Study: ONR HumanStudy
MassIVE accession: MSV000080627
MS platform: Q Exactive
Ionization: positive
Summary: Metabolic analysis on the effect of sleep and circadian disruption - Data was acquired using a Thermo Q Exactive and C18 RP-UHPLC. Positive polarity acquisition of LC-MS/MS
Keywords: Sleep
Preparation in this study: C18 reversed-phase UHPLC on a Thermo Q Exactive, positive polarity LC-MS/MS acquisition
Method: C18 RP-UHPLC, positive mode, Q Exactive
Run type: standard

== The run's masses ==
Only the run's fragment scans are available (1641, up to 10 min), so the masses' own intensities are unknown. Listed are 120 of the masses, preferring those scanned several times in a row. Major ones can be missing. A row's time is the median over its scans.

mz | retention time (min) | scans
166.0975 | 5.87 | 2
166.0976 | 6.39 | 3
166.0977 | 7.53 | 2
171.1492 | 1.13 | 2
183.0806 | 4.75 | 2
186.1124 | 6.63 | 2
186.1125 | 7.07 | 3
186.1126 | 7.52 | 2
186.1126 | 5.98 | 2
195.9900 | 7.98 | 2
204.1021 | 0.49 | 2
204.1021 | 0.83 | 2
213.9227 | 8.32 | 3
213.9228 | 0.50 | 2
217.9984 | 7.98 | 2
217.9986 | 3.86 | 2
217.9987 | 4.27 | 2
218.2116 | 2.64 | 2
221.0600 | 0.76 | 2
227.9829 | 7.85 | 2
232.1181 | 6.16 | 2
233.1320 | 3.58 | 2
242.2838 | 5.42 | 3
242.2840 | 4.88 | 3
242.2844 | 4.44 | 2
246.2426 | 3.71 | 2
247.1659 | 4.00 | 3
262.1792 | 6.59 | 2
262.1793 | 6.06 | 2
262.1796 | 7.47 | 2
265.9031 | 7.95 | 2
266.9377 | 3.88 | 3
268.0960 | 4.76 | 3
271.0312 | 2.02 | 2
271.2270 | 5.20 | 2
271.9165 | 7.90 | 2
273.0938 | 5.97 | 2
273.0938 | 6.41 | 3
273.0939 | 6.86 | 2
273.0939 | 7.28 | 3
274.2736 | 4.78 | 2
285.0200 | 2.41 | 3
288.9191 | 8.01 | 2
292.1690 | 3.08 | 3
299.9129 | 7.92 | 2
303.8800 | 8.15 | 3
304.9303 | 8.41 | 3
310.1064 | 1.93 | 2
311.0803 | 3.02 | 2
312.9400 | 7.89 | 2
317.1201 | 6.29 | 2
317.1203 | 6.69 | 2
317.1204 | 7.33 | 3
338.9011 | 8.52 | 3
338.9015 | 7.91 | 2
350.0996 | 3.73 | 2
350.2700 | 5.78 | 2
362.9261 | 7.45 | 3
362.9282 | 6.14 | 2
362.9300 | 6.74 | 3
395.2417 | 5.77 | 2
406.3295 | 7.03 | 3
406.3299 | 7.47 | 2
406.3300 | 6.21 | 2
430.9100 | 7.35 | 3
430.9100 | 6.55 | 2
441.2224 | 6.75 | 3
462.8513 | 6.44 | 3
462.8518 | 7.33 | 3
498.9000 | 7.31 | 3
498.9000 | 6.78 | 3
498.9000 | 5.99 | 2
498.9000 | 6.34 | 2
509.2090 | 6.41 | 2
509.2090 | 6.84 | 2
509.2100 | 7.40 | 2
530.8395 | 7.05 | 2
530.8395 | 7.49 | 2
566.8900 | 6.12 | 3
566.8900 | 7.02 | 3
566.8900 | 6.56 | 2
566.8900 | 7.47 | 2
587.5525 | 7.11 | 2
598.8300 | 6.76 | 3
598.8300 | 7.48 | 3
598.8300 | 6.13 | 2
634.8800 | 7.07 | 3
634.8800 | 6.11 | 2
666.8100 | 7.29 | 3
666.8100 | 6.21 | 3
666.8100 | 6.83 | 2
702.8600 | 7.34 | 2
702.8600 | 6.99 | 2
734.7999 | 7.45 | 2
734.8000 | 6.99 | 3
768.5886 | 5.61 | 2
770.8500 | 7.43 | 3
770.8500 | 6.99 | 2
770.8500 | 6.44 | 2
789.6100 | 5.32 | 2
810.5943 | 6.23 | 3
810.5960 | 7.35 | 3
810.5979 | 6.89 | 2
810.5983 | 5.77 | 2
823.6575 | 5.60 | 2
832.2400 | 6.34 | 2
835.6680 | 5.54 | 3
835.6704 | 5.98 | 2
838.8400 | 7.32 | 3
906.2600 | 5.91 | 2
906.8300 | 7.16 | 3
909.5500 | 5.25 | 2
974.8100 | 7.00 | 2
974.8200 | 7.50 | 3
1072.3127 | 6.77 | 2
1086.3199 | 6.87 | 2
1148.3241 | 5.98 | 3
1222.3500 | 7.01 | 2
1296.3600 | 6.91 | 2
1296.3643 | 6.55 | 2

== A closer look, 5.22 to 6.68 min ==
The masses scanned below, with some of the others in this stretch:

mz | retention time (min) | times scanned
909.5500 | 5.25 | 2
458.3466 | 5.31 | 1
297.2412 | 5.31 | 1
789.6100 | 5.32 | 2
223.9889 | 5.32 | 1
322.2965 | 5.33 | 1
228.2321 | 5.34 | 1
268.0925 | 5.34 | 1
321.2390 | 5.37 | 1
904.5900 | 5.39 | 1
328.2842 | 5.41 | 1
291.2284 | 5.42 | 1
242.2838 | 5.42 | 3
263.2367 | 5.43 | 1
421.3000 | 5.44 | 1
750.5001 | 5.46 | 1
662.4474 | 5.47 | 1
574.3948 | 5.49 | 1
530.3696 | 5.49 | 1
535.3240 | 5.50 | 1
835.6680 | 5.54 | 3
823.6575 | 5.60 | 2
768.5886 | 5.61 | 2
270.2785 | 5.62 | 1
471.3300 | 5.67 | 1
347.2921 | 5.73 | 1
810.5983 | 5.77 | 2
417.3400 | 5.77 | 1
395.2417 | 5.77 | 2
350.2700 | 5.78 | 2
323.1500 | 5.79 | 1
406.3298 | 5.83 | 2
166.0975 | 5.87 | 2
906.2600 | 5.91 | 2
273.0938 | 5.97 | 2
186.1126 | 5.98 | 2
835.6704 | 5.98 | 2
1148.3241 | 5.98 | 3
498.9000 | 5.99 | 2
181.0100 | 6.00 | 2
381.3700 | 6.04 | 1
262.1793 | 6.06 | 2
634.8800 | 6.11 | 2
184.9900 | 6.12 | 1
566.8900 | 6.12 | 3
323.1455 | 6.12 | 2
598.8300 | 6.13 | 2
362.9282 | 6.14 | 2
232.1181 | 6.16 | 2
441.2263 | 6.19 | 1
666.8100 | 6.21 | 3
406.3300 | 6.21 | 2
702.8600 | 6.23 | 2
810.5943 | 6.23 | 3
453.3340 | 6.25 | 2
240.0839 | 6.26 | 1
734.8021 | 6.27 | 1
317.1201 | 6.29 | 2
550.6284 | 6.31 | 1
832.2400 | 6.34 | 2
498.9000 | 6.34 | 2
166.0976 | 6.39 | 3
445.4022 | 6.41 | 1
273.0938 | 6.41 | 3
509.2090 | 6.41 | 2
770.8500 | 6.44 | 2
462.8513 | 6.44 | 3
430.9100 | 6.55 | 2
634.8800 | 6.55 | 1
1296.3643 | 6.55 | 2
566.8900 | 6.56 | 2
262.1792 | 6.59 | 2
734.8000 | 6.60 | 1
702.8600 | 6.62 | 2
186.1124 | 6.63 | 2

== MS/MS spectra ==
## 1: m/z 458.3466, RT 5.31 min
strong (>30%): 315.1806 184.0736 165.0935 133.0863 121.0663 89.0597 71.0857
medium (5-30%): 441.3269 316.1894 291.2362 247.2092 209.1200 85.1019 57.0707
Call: No annotation.

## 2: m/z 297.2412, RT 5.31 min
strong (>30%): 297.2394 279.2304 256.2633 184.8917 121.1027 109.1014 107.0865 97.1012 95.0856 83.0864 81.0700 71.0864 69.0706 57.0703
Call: Mass differences fit H2O to 279.2304. Candidate ion formulas, none certain: C18H33O3+ 0.91. If C18H33O3+: fragments: 279.2304 C18H31O2+, 109.1014 C8H13+, 97.1012 C7H13+, 95.0856 C7H11+, 83.0864 C6H11+, 81.0700 C6H9+, 71.0864 C5H11+, 69.0706 C5H9+, 57.0703 C4H9+.

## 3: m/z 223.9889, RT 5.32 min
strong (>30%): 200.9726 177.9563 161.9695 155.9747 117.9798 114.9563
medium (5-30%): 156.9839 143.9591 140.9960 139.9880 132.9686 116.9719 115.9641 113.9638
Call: Reads as inorganic or metal-containing ion. Estimated probability 0.80.

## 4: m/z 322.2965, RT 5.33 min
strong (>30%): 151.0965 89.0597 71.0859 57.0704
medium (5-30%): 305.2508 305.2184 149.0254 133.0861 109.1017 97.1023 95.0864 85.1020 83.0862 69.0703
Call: [M+NH4]+ of C17H36O4; a weak lead is 2-[2-(2-undecoxyethoxy)ethoxy]ethanol, CCCCCCCCCCCOCCOCCOCCO or something close to it. Estimated probability 0.68. Class: Organooxygen compounds.
Peak formulas, by exact mass:
  57.0704 C4H9+
  69.0703 C5H9+
  71.0859 C5H11+
  83.0862 C6H11+
  85.1020 C6H13+
  95.0864 C7H11+
  109.1017 C8H13+
  151.0965 C6H15O4+

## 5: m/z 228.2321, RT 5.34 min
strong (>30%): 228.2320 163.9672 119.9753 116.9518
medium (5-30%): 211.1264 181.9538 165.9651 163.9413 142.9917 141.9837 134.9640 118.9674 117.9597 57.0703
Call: Reads as inorganic or metal-containing ion. Estimated probability 0.80.

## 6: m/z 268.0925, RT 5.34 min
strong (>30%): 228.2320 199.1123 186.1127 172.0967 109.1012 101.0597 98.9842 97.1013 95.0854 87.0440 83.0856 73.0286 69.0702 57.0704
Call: No annotation.

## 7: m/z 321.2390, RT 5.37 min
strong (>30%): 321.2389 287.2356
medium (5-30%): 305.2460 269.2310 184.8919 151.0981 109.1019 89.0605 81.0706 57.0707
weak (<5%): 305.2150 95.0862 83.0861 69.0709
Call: Tentative composition C18H34NaO3+.

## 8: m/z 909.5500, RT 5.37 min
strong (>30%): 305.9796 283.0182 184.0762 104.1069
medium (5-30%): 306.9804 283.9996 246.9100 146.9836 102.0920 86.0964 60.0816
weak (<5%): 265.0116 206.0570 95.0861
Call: Unassigned.

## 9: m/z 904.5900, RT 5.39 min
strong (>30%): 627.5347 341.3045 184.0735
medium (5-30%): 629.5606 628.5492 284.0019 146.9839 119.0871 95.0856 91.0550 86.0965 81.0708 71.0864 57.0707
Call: Tentative composition C47H87NO13P+. Another ion of the same compound would help confirm this. Estimated probability 0.85.
Peak formulas, by exact mass:
  57.0707 C4H9+
  71.0864 C5H11+
  81.0708 C6H9+
  91.0550 C7H7+
  95.0856 C7H11+
  146.9839 C4H4O4P+
  184.0735 C5H15NO4P+
  284.0019 C3H11NO12P+
  341.3045 C21H41O3+
  627.5347 C41H71O4+
  628.5492 C37H74NO6+
  629.5606 C38H78O4P+

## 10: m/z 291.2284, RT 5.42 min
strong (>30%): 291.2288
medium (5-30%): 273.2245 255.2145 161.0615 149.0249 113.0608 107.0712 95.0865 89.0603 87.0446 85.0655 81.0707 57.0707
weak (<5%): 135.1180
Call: Ion formula C17H32NaO2+; adduct and structure open. Another ion of the same compound would help confirm this.

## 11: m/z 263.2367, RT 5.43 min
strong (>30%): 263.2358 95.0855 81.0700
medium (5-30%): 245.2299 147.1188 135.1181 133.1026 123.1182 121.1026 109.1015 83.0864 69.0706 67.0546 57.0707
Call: Ion formula C18H31O+; adduct and structure open. This scan alone may not settle the call. Estimated probability 0.97.
Peak formulas, by exact mass:
  57.0707 C4H9+
  67.0546 C5H7+
  69.0706 C5H9+
  81.0700 C6H9+
  83.0864 C6H11+
  95.0855 C7H11+
  109.1015 C8H13+
  263.2358 C18H31O+ precursor

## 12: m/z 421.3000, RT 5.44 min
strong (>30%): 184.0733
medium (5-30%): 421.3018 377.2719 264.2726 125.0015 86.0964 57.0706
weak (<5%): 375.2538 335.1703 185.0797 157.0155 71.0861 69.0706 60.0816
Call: No confident match or formula.

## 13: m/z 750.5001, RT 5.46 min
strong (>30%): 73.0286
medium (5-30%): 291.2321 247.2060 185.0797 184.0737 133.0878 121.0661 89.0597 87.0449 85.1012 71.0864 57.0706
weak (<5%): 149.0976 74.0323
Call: Ion C38H72NO13+, likely [M+NH4]+ of C38H68O13; structure open. Estimated probability 0.83. Class: Phenol ethers.
Chance of each structure for C38H68O13 [M+NH4]+:
  CCCCCCCCCc1ccc(OCCOCCOCCOCCOCCOCCOCCOCCOCCOCCOCCC(=O)O)cc1 (0.13)
  CCCCCCCCCc1ccc(OCCOCCOCCOCCOCCOCCOCCOCCOCCOCCOCC(=O)OC)cc1 (0.10)
  CCCCCCCCCc1ccc(OCCOCCOCCOCCOCCOCCOCCOCCOCCOCCOCCOC=O)cc1 (in silico) (0.10)
  other (0.67)
Peak formulas, by exact mass:
  57.0706 C4H9+
  71.0864 C5H11+
  73.0286 C3H5O2+
  85.1012 C6H13+
  87.0449 C4H7O2+
  89.0597 C4H9O2+
  247.2060 C17H27O+
  291.2321 C19H31O2+

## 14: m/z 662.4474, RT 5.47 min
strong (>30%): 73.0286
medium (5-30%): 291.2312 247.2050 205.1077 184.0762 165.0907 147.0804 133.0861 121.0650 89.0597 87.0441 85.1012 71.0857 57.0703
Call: Ion C34H64NO11+, likely [M+NH4]+ of C34H60O11; structure open. Estimated probability 0.89. Class: Benzene and substituted derivatives.
Chance of each structure for C34H60O11 [M+NH4]+:
  CCCCCCCCCc1ccc(OCCOCCOCCOCCOCCOCCOCCOCCOCCOC=O)cc1 (in silico) (0.14)
  CCCCCCCCCc1ccc(OCCOCCOCCOCCOCCOCCOCCOCCOCCC(=O)O)cc1 (0.13)
  CCCCCCCCCc1ccc(OCCOCCOCCOCCOCCOCCOCCOCCOCC(=O)OC)cc1 (0.05)
  other (0.68)
Peak formulas, by exact mass:
  57.0703 C4H9+
  71.0857 C5H11+
  73.0286 C3H5O2+
  85.1012 C6H13+
  87.0441 C4H7O2+
  89.0597 C4H9O2+
  121.0650 C8H9O+
  133.0861 C6H13O3+
  147.0804 C10H11O+
  165.0907 C10H13O2+
  184.0762 C12H10NO+
  205.1077 C9H17O5+
  247.2050 C17H27O+
  291.2312 C19H31O2+

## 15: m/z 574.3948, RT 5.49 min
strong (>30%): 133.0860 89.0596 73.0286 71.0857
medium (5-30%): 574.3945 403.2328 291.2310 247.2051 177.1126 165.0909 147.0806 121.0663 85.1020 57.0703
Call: [M+NH4]+ of C30H52O9; a weak lead is CCCCCCCCCc1ccc(OCCOCCOCCOCCOCCOCCOCCC(=O)O)cc1 or something close to it. Estimated probability 0.52.
Chance of each structure for C30H52O9 [M+NH4]+:
  CCCCCCCCCc1ccc(OCCOCCOCCOCCOCCOCCOCCC(=O)O)cc1 (0.21)
  CCCCCCCCCc1ccc(OCCOCCOCCOCCOCCOCCOCCOC=O)cc1 (in silico) (0.05)
  other (0.74)
Peak formulas, by exact mass:
  57.0703 C4H9+
  71.0857 C5H11+
  73.0286 C3H5O2+
  85.1020 C6H13+
  89.0596 C4H9O2+
  133.0860 C6H13O3+
  147.0806 C10H11O+
  165.0909 C10H13O2+
  177.1126 C8H17O4+
  247.2051 C17H27O+
  291.2310 C19H31O2+
  403.2328 C20H35O8+
  574.3945 C30H56NO9+ precursor

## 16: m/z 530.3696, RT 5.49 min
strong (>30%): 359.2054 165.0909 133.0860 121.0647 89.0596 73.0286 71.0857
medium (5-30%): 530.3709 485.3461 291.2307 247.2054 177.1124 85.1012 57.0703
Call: [M+NH4]+ of C28H48O8; a weak lead is CCCCCCCCc1ccc(OCCOCCOCCOCCOCCOCCOCC=O)cc1 or something close to it. Estimated probability 0.51.
Peak formulas, by exact mass:
  57.0703 C4H9+
  71.0857 C5H11+
  73.0286 C3H5O2+
  85.1012 C6H13+
  121.0647 C8H9O+
  165.0909 C10H13O2+
  247.2054 C17H27O+
  291.2307 C19H31O2+
  359.2054 C18H31O7+
  485.3461 C27H49O7+
  530.3709 C28H52NO8+ precursor

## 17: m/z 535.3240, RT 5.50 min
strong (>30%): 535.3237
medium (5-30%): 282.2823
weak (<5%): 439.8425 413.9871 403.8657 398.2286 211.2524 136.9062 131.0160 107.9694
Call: Elutes with scan 16, and the two masses fit one molecule, C28H48O8, as [M+NH4]+ there and [M+Na]+ here. That would make the ion C28H48NaO8+.

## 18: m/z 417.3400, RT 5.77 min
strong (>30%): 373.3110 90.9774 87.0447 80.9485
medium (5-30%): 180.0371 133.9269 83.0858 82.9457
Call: No annotation.

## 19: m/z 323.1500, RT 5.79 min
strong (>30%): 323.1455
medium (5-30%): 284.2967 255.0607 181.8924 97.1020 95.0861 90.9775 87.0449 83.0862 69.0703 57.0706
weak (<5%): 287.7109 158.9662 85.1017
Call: Not annotated.

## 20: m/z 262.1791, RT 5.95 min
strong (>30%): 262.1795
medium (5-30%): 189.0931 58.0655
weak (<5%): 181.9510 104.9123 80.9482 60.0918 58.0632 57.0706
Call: Tentative composition C16H24NO2+. Estimated probability 0.65.
Peak formulas, by exact mass:
  57.0706 C4H9+
  58.0655 C3H8N+
  262.1795 C16H24NO2+ precursor

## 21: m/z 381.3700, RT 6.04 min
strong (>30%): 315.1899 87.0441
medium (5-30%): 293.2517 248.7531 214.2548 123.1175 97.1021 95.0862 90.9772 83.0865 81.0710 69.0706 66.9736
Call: Unassigned.

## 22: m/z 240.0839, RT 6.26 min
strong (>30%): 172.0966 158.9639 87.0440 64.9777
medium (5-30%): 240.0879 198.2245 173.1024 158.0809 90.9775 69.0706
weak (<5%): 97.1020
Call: Unassigned.

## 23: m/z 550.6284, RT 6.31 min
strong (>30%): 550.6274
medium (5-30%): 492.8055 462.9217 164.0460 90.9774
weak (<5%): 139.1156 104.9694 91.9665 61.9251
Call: Reads as inorganic or metal-containing ion. Estimated probability 0.65.

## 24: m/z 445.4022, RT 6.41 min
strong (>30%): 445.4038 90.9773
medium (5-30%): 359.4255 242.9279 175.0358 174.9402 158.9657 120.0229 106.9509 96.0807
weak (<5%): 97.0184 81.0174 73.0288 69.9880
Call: No annotation.

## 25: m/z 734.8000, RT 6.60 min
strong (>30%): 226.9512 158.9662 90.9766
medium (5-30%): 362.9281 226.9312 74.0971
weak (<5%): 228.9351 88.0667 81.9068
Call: Reads as salt cluster ion (C8H4O10Cl2F12Na6K+). Estimated probability 0.60.

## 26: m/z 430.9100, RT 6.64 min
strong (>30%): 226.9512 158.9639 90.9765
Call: Reads as salt cluster ion. Estimated probability 0.80.

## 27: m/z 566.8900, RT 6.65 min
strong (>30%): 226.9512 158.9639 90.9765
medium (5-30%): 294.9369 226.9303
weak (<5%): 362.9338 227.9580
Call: Reads as salt cluster ion. Estimated probability 0.80.

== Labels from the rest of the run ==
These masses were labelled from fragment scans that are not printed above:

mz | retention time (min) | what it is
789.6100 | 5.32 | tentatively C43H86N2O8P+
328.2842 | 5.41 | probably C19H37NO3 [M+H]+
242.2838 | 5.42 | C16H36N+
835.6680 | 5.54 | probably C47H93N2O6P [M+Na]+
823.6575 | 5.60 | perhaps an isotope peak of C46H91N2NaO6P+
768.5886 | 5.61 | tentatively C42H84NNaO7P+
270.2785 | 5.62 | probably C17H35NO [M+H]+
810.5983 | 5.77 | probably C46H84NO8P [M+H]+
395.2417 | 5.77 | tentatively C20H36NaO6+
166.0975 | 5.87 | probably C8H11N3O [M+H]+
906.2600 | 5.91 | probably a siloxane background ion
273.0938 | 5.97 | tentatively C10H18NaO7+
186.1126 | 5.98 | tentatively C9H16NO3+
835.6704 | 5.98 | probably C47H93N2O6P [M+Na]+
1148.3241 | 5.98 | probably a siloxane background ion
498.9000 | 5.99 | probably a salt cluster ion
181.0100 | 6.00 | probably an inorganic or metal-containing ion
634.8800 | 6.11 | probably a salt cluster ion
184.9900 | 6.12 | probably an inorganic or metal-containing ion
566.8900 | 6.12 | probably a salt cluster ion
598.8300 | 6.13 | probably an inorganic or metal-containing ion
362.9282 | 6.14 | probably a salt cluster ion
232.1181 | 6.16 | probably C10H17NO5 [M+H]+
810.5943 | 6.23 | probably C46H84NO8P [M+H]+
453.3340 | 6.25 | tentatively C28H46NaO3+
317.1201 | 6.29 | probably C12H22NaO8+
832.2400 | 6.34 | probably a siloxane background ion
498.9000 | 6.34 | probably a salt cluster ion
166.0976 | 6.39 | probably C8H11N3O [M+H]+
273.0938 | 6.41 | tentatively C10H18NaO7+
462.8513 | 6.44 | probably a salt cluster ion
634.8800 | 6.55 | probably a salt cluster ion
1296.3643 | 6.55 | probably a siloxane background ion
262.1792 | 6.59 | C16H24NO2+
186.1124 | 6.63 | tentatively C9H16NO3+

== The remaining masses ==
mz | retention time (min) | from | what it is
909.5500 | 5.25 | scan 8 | no label
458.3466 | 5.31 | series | likely an ethoxylated polymer, in a series 44.026 Da apart in neutral mass
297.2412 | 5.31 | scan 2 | no label
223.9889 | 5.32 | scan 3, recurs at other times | probably an inorganic or metal-containing ion (perhaps background, or a peak's tail)
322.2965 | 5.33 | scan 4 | tentatively 2-[2-(2-undecoxyethoxy)ethoxy]ethanol or an isomer, C17H36O4 [M+NH4]+, usually a lab contaminant
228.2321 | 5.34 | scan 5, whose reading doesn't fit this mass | no label
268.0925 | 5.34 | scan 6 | no label
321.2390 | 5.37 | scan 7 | tentatively C18H34NaO3+
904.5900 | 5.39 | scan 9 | tentatively C47H87NO13P+
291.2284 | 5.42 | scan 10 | probably C17H32NaO2+
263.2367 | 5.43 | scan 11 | probably C18H31O+
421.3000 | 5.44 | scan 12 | no label
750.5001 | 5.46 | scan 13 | probably C38H68O13 [M+NH4]+, in a PEG-type series, so probably a contaminant
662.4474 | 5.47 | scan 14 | probably C34H60O11 [M+NH4]+, in a PEG-type series, so probably a contaminant
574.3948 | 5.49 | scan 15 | tentatively CCCCCCCCCc1ccc(OCCOCCOCCOCCOCCOCCOCCC(=O)O)cc1 or an isomer, C30H52O9 [M+NH4]+, usually a lab contaminant
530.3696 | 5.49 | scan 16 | tentatively CCCCCCCCc1ccc(OCCOCCOCCOCCOCCOCCOCC=O)cc1 or an isomer, C28H48O8 [M+NH4]+, usually a lab contaminant
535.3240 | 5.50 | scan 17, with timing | probably [M+Na]+ of the molecule that gives 530.3696 (tentatively CCCCCCCCc1ccc(OCCOCCOCCOCCOCCOCCOCC=O)cc1 or an isomer), usually a lab contaminant
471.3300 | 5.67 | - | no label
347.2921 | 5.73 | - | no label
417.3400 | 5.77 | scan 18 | no label
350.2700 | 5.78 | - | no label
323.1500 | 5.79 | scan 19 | no label
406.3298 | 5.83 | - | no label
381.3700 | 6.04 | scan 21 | no label
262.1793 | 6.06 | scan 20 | tentatively C16H24NO2+
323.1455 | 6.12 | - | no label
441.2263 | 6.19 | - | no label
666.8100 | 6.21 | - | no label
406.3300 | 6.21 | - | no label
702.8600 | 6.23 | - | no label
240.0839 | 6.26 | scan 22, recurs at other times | no label (perhaps background, or a peak's tail)
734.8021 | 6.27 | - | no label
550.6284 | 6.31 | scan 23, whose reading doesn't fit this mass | no label
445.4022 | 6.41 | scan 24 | no label
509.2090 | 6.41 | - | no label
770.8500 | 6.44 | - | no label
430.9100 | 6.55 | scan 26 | probably a salt cluster ion
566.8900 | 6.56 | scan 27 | probably a salt cluster ion
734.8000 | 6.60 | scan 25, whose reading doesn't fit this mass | no label
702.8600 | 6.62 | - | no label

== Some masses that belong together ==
- At 5.49 min, 2 masses probably come from one molecule, tentatively CCCCCCCCc1ccc(OCCOCCOCCOCCOCCOCCOCC=O)cc1 or an isomer (C28H48O8), usually a lab contaminant: 530.3696 [M+NH4]+ and 535.3240 [M+Na]+.